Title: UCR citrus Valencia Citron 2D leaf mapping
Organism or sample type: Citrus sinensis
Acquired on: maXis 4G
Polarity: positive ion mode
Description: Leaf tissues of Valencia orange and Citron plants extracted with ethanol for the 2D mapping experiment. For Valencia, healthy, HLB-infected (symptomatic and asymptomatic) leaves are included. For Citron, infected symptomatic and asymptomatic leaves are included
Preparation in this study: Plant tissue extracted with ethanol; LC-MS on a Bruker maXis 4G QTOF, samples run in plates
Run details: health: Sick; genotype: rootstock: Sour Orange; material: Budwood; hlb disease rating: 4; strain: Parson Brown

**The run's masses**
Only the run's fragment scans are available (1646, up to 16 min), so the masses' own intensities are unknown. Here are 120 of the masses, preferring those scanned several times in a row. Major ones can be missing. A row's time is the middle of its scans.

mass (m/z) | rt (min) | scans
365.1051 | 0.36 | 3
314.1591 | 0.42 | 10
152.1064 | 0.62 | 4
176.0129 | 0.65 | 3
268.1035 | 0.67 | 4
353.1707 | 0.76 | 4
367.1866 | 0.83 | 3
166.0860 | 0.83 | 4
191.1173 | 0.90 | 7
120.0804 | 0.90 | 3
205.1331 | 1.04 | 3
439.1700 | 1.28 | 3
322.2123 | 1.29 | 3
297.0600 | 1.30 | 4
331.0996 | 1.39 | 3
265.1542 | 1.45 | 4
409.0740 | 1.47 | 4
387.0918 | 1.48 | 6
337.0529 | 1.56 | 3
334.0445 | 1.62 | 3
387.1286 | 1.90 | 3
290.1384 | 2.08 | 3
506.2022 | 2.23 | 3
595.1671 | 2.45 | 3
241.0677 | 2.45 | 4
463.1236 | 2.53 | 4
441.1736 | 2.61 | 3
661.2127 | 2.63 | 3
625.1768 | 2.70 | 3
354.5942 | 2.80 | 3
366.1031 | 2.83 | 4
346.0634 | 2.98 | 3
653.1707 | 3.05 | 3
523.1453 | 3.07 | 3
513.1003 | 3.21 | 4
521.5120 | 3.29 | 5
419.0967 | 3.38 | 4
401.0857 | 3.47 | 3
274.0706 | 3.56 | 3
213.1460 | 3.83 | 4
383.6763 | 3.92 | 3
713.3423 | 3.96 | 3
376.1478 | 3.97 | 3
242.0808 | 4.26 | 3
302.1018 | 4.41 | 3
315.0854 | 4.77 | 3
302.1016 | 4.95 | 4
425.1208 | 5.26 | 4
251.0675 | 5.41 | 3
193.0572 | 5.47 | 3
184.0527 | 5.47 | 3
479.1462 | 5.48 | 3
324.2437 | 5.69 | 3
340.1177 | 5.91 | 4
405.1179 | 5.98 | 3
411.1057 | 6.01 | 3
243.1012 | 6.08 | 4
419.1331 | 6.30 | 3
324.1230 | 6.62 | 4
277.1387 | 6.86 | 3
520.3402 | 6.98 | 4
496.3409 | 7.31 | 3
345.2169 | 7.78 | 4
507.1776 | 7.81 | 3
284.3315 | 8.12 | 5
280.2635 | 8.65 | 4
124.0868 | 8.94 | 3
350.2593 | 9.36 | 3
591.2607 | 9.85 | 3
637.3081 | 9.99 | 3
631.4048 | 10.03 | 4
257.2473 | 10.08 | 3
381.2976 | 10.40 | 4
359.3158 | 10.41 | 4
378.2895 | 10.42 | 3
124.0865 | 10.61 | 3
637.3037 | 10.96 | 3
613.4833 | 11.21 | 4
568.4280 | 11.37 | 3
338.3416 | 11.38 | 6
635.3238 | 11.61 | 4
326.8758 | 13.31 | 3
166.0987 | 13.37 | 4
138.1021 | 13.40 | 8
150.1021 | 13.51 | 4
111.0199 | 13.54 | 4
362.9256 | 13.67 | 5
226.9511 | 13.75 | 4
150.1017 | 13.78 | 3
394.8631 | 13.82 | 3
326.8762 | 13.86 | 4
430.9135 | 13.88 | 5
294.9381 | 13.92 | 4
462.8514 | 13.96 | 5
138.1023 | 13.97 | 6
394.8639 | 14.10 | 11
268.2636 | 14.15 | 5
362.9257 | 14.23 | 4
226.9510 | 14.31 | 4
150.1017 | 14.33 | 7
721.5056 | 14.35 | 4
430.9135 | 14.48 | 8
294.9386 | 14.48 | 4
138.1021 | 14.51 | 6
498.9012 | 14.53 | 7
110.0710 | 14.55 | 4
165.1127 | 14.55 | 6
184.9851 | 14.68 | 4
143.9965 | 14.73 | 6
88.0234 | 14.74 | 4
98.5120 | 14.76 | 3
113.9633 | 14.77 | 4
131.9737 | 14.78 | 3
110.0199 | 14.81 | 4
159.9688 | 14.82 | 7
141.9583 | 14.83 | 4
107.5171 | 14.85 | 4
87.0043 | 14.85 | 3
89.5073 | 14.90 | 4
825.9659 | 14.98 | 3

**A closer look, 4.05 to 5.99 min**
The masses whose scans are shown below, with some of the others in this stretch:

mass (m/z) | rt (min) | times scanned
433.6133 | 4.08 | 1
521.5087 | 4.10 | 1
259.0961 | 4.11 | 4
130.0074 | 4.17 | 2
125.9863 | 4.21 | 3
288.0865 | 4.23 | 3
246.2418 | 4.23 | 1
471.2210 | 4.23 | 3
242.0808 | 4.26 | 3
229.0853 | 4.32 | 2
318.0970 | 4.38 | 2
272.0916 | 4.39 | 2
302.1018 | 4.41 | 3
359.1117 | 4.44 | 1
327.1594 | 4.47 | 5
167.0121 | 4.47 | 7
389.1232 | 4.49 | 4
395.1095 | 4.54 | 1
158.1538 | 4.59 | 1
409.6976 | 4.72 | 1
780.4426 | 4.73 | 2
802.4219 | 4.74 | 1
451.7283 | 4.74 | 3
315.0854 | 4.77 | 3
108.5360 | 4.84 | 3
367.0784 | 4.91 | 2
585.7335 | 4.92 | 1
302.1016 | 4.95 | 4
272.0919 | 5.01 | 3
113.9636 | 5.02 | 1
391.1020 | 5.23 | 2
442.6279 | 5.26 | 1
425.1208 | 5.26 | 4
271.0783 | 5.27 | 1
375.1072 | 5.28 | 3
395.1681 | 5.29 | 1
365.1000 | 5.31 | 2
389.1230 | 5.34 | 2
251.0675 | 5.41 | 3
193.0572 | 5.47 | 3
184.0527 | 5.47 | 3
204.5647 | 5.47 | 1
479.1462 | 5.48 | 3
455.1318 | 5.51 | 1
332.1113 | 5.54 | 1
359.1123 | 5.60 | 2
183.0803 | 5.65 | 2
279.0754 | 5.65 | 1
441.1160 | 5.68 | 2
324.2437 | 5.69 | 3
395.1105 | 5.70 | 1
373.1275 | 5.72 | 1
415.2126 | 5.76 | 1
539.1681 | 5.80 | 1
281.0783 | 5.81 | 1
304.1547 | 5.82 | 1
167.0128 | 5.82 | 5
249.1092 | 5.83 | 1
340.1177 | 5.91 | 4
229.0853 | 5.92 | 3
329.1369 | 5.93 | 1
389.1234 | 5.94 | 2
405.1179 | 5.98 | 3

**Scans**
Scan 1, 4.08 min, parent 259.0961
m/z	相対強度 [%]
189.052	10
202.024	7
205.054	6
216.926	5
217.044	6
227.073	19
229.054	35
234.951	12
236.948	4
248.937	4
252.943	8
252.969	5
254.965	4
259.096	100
Ion formula probably C15H15O4+.

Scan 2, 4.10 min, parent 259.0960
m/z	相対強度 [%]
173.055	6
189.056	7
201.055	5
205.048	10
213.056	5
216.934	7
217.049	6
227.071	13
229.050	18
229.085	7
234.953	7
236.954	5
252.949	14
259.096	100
Ion formula probably C15H15O4+.

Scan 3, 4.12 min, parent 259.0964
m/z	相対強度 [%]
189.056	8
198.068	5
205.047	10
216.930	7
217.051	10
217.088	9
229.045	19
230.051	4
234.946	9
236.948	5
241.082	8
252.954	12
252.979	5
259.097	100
Ion formula probably C15H15O4+.

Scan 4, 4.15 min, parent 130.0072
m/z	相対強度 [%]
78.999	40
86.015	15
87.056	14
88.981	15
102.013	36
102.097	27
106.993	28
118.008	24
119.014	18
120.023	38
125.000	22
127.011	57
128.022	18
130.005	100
Mass differences fit CO to 102.013. No formula scored well. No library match.

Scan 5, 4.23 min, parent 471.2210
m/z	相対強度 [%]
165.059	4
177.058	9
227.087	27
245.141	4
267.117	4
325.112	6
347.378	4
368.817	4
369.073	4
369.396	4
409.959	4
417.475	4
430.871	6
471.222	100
The ion is C21H36NaO10+. A better scan would help confirm this.

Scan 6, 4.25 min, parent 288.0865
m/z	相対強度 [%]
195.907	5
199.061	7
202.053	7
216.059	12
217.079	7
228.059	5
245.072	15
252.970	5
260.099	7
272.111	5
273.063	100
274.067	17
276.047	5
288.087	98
C15H14NO5+; most likely C15H13NO5 as [M+H]+. No structure assigned. A better scan would help confirm this. Estimated probability 0.93.
Peaks:
m/z 288.087 precursor
m/z 199.061 C9H11O5+ loss of C6H3N

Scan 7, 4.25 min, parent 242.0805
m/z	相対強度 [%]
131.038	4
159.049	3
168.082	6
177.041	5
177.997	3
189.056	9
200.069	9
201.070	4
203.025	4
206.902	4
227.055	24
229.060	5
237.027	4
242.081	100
The ion is C14H12NO3+. A better scan would help confirm this.

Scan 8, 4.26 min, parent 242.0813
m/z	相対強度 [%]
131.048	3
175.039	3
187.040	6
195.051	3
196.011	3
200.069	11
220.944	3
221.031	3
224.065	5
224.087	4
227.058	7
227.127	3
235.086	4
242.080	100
Ion formula probably C14H12NO3+. Estimated probability 0.81.
Chance of each structure:
9-hydroxyimino-8,8-dimethyl-10H-pyrano[2,3-h]chromen-2-one, CC1(C)Oc2ccc3ccc(=O)oc3c2CC1=NO as [M+H-H2O]+, p=14%
1,3-dihydroxy-N-methylacridone, Cn1c2ccccc2c(=O)c2c(O)cc(O)cc21 as [M+H]+, p=5%
not listed, p=81%
Peaks:
m/z 242.080 precursor
m/z 200.069 C12H10NO2+ loss of C2H2O
m/z 187.040 C11H7O3+ loss of C3H5N
m/z 175.039 C10H7O3+ loss of C4H5N
m/z 131.048 C9H7O+ loss of C5H5NO2

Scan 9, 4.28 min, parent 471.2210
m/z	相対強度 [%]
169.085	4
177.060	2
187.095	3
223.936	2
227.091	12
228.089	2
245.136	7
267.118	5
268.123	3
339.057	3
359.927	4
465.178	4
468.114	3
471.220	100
The ion is C21H36NaO10+. A better scan would help confirm this.

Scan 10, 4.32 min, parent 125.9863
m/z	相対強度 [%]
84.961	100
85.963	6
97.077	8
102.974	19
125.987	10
Likely calcium adduct ion: CaC3H4NO2+. Estimated probability 0.65.

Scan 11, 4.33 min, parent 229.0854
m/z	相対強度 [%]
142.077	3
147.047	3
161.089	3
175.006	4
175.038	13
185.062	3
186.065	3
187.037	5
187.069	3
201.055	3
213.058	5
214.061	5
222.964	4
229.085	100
Ion formula probably C14H13O3+.

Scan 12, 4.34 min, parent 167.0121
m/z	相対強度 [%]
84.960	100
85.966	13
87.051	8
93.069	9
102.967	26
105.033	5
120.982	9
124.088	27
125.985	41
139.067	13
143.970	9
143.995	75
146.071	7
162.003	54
Likely inorganic or metal-containing ion. Estimated probability 0.80.

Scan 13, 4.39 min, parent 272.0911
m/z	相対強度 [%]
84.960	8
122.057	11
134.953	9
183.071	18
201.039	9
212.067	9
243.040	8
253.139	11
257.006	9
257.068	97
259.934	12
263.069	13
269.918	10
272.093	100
The ion is C15H14NO4+. A better scan would help confirm this. Estimated probability 0.92.

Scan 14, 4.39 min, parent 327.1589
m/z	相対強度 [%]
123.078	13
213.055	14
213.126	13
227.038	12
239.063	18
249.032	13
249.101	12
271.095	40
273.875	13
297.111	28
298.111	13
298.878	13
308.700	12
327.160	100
Ion formula probably C20H23O4+.

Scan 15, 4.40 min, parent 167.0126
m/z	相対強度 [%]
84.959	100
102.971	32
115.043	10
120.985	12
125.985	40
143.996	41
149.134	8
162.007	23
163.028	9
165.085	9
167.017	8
Likely inorganic or metal-containing ion. Estimated probability 0.80.

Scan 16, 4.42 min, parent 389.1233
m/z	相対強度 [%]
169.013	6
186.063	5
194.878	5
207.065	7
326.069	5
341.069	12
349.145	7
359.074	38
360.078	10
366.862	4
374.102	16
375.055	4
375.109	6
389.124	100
C20H21O8+; most likely C20H20O8 as [M+H]+. No structure assigned. Estimated probability 0.82. Likely class: Flavonoids.
Peaks:
m/z 389.124 precursor
m/z 375.109 C19H19O8+ loss of CH2
m/z 359.074 C18H15O8+ loss of C2H6
m/z 207.065 C11H11O4+ loss of C9H10O4
m/z 169.013 C7H5O5+

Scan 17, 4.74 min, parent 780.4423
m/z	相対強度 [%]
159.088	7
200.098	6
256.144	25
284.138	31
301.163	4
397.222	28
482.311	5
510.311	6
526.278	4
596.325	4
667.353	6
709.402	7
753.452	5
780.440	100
C39H58N9O8+; most likely C39H57N9O8 as [M+H]+. No structure assigned. Estimated probability 0.93. Likely class: Carboxylic acids and derivatives.
Peaks:
m/z 780.440 precursor
m/z 709.402 C36H53N8O7+ loss of C3H5NO
m/z 667.353 C33H47N8O7+ loss of C6H11NO
m/z 256.144 C15H18N3O+
m/z 159.088 C5H11N4O2+

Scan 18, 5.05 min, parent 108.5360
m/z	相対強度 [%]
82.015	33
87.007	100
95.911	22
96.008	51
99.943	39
No formula scored well. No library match.

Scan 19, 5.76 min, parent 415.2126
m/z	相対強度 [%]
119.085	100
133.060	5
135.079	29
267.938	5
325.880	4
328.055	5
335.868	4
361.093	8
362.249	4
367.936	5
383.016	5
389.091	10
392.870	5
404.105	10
C24H31O6+; most likely C24H30O6 as [M+H]+. No structure assigned. A better scan would help confirm this. Estimated probability 0.73.
Peaks:
m/z 135.079 C9H11O+
m/z 119.085 C9H11+

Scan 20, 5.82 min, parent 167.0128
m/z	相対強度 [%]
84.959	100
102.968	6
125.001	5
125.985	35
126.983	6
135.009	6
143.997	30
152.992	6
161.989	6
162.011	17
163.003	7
Likely inorganic or metal-containing ion. Estimated probability 0.80.

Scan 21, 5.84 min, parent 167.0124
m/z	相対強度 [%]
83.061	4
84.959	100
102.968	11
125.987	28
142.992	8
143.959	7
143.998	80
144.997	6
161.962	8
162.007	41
Likely inorganic or metal-containing ion. Estimated probability 0.80.

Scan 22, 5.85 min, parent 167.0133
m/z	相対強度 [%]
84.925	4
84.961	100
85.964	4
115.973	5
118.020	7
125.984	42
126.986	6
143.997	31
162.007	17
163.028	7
Likely inorganic or metal-containing ion. Estimated probability 0.80.

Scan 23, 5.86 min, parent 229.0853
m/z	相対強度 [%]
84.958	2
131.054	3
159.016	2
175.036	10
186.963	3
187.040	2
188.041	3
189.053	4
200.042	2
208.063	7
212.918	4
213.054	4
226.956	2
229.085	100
The ion is C14H13O3+. A better scan would help confirm this.

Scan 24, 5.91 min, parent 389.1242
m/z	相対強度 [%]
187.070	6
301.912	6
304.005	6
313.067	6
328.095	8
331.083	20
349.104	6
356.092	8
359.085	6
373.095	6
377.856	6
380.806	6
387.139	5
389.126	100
Ion formula probably C20H21O8+. A better scan would help confirm this.

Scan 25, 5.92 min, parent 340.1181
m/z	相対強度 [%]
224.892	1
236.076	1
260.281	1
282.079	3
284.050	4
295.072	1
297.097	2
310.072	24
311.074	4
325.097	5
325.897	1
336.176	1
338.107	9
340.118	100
Ion formula probably C19H18NO5+. Estimated probability 0.60.
Peaks:
m/z 340.118 precursor
m/z 310.072 C17H12NO5+ loss of C2H6

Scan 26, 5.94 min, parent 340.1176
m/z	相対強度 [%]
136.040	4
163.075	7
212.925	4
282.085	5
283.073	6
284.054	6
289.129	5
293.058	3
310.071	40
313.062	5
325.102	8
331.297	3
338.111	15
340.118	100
Ion formula probably C19H18NO5+. A better scan would help confirm this. Estimated probability 0.83.
Peaks:
m/z 310.071 C17H12NO5+ loss of C2H6
m/z 284.054 C15H10NO5+ loss of C4H8
m/z 163.075 C10H11O2+ loss of C9H7NO3
m/z 136.040 C7H6NO2+

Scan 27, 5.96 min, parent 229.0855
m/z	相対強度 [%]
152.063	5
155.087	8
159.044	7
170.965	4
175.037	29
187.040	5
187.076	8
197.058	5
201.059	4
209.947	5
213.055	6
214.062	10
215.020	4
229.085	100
C14H13O3+; most likely C14H12O3 as [M+H]+. No structure assigned. Estimated probability 0.81. Likely class: Coumarins and derivatives.
Chance of each structure:
angenomalin, C=C(C)C1Cc2c(ccc3ccc(=O)oc23)O1 as [M+H]+, p=15%
2-prop-1-en-2-yl-2,3-dihydrofuro[2,3-g]chromen-6-one, C=C(C)C1Cc2cc3oc(=O)ccc3cc2O1 as [M+H]+, p=11%
Marmesin, CC(C)(O)C1Cc2cc3ccc(=O)oc3cc2O1 as [M+H-H2O]+, p=9%
not listed, p=65%
Peaks:
m/z 229.085 precursor
m/z 213.055 C13H9O3+ loss of CH4
m/z 197.058 C13H9O2+ loss of CH4O
m/z 187.076 C12H11O2+ loss of C2H2O
m/z 187.040 C11H7O3+ loss of C3H6
m/z 159.044 C10H7O2+ loss of C4H6O
m/z 155.087 C12H11+ loss of C2H2O3

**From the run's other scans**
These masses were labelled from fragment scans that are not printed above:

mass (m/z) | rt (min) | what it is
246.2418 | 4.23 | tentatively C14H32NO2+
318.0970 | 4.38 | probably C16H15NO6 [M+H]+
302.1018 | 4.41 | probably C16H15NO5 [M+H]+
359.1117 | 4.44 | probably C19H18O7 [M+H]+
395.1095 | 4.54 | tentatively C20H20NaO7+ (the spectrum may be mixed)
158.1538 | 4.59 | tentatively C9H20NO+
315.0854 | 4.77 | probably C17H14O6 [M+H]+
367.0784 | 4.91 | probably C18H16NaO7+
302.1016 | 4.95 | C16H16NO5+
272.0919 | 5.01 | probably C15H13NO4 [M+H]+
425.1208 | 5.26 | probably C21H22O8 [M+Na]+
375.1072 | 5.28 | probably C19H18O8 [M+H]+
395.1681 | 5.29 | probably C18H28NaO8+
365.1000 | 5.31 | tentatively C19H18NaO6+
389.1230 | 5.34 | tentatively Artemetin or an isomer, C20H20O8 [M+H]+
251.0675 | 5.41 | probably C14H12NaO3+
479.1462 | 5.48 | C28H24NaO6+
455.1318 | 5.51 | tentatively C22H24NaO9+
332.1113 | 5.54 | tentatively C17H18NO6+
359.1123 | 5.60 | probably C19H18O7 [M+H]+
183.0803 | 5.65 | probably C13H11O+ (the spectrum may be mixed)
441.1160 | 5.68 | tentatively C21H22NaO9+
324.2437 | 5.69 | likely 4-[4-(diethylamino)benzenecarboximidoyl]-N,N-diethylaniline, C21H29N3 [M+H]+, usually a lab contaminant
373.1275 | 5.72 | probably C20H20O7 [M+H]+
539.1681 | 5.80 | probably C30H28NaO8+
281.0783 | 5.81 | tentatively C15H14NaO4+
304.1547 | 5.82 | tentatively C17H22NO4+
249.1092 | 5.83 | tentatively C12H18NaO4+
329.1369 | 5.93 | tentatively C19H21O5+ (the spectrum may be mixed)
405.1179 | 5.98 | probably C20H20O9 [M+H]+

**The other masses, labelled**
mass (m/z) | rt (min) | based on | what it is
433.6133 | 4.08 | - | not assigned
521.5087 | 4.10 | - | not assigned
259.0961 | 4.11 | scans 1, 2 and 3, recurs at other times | tentatively C15H15O4+ (perhaps background, or a peak's tail)
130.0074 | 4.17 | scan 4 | not assigned
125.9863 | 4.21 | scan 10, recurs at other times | probably a calcium adduct ion (perhaps background, or a peak's tail)
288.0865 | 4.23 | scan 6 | probably C15H13NO5 [M+H]+
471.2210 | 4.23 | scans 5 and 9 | probably C21H36NaO10+
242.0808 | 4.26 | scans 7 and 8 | probably C14H12NO3+
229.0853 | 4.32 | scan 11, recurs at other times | tentatively C14H13O3+ (perhaps background, or a peak's tail)
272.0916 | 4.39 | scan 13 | probably C15H14NO4+
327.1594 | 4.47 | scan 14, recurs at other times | tentatively C20H23O4+ (perhaps background, or a peak's tail)
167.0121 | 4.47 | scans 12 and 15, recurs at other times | probably an inorganic or metal-containing ion (perhaps background, or a peak's tail)
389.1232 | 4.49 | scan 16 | probably C20H20O8 [M+H]+
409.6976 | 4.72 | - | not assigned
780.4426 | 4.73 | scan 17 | probably C39H57N9O8 [M+H]+
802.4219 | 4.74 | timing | probably [M+Na]+ of the molecule that gives 780.4426 (C39H57N9O8)
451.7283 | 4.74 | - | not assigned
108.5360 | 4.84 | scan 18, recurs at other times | not assigned (perhaps background, or a peak's tail)
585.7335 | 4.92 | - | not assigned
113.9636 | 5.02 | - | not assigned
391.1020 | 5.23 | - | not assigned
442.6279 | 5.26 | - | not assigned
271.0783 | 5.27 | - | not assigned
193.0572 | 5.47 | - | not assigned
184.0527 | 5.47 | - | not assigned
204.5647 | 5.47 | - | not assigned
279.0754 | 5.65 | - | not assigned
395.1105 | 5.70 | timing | probably [M+Na]+ of the molecule that gives 373.1275 (C20H20O7)
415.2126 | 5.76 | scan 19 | probably C24H30O6 [M+H]+
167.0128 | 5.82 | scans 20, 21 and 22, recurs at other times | probably an inorganic or metal-containing ion (perhaps background, or a peak's tail)
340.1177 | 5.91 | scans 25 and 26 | tentatively C19H18NO5+
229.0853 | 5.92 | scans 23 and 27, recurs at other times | probably C14H12O3 [M+H]+ (perhaps background, or a peak's tail)
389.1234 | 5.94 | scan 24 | tentatively C20H21O8+

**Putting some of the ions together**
- At 4.73 min, 2 masses probably come from one molecule, C39H57N9O8: 780.4426 [M+H]+ and 802.4219 [M+Na]+.
- At 5.72 min, 2 masses probably come from one molecule, C20H20O7: 373.1275 [M+H]+ and 395.1105 [M+Na]+.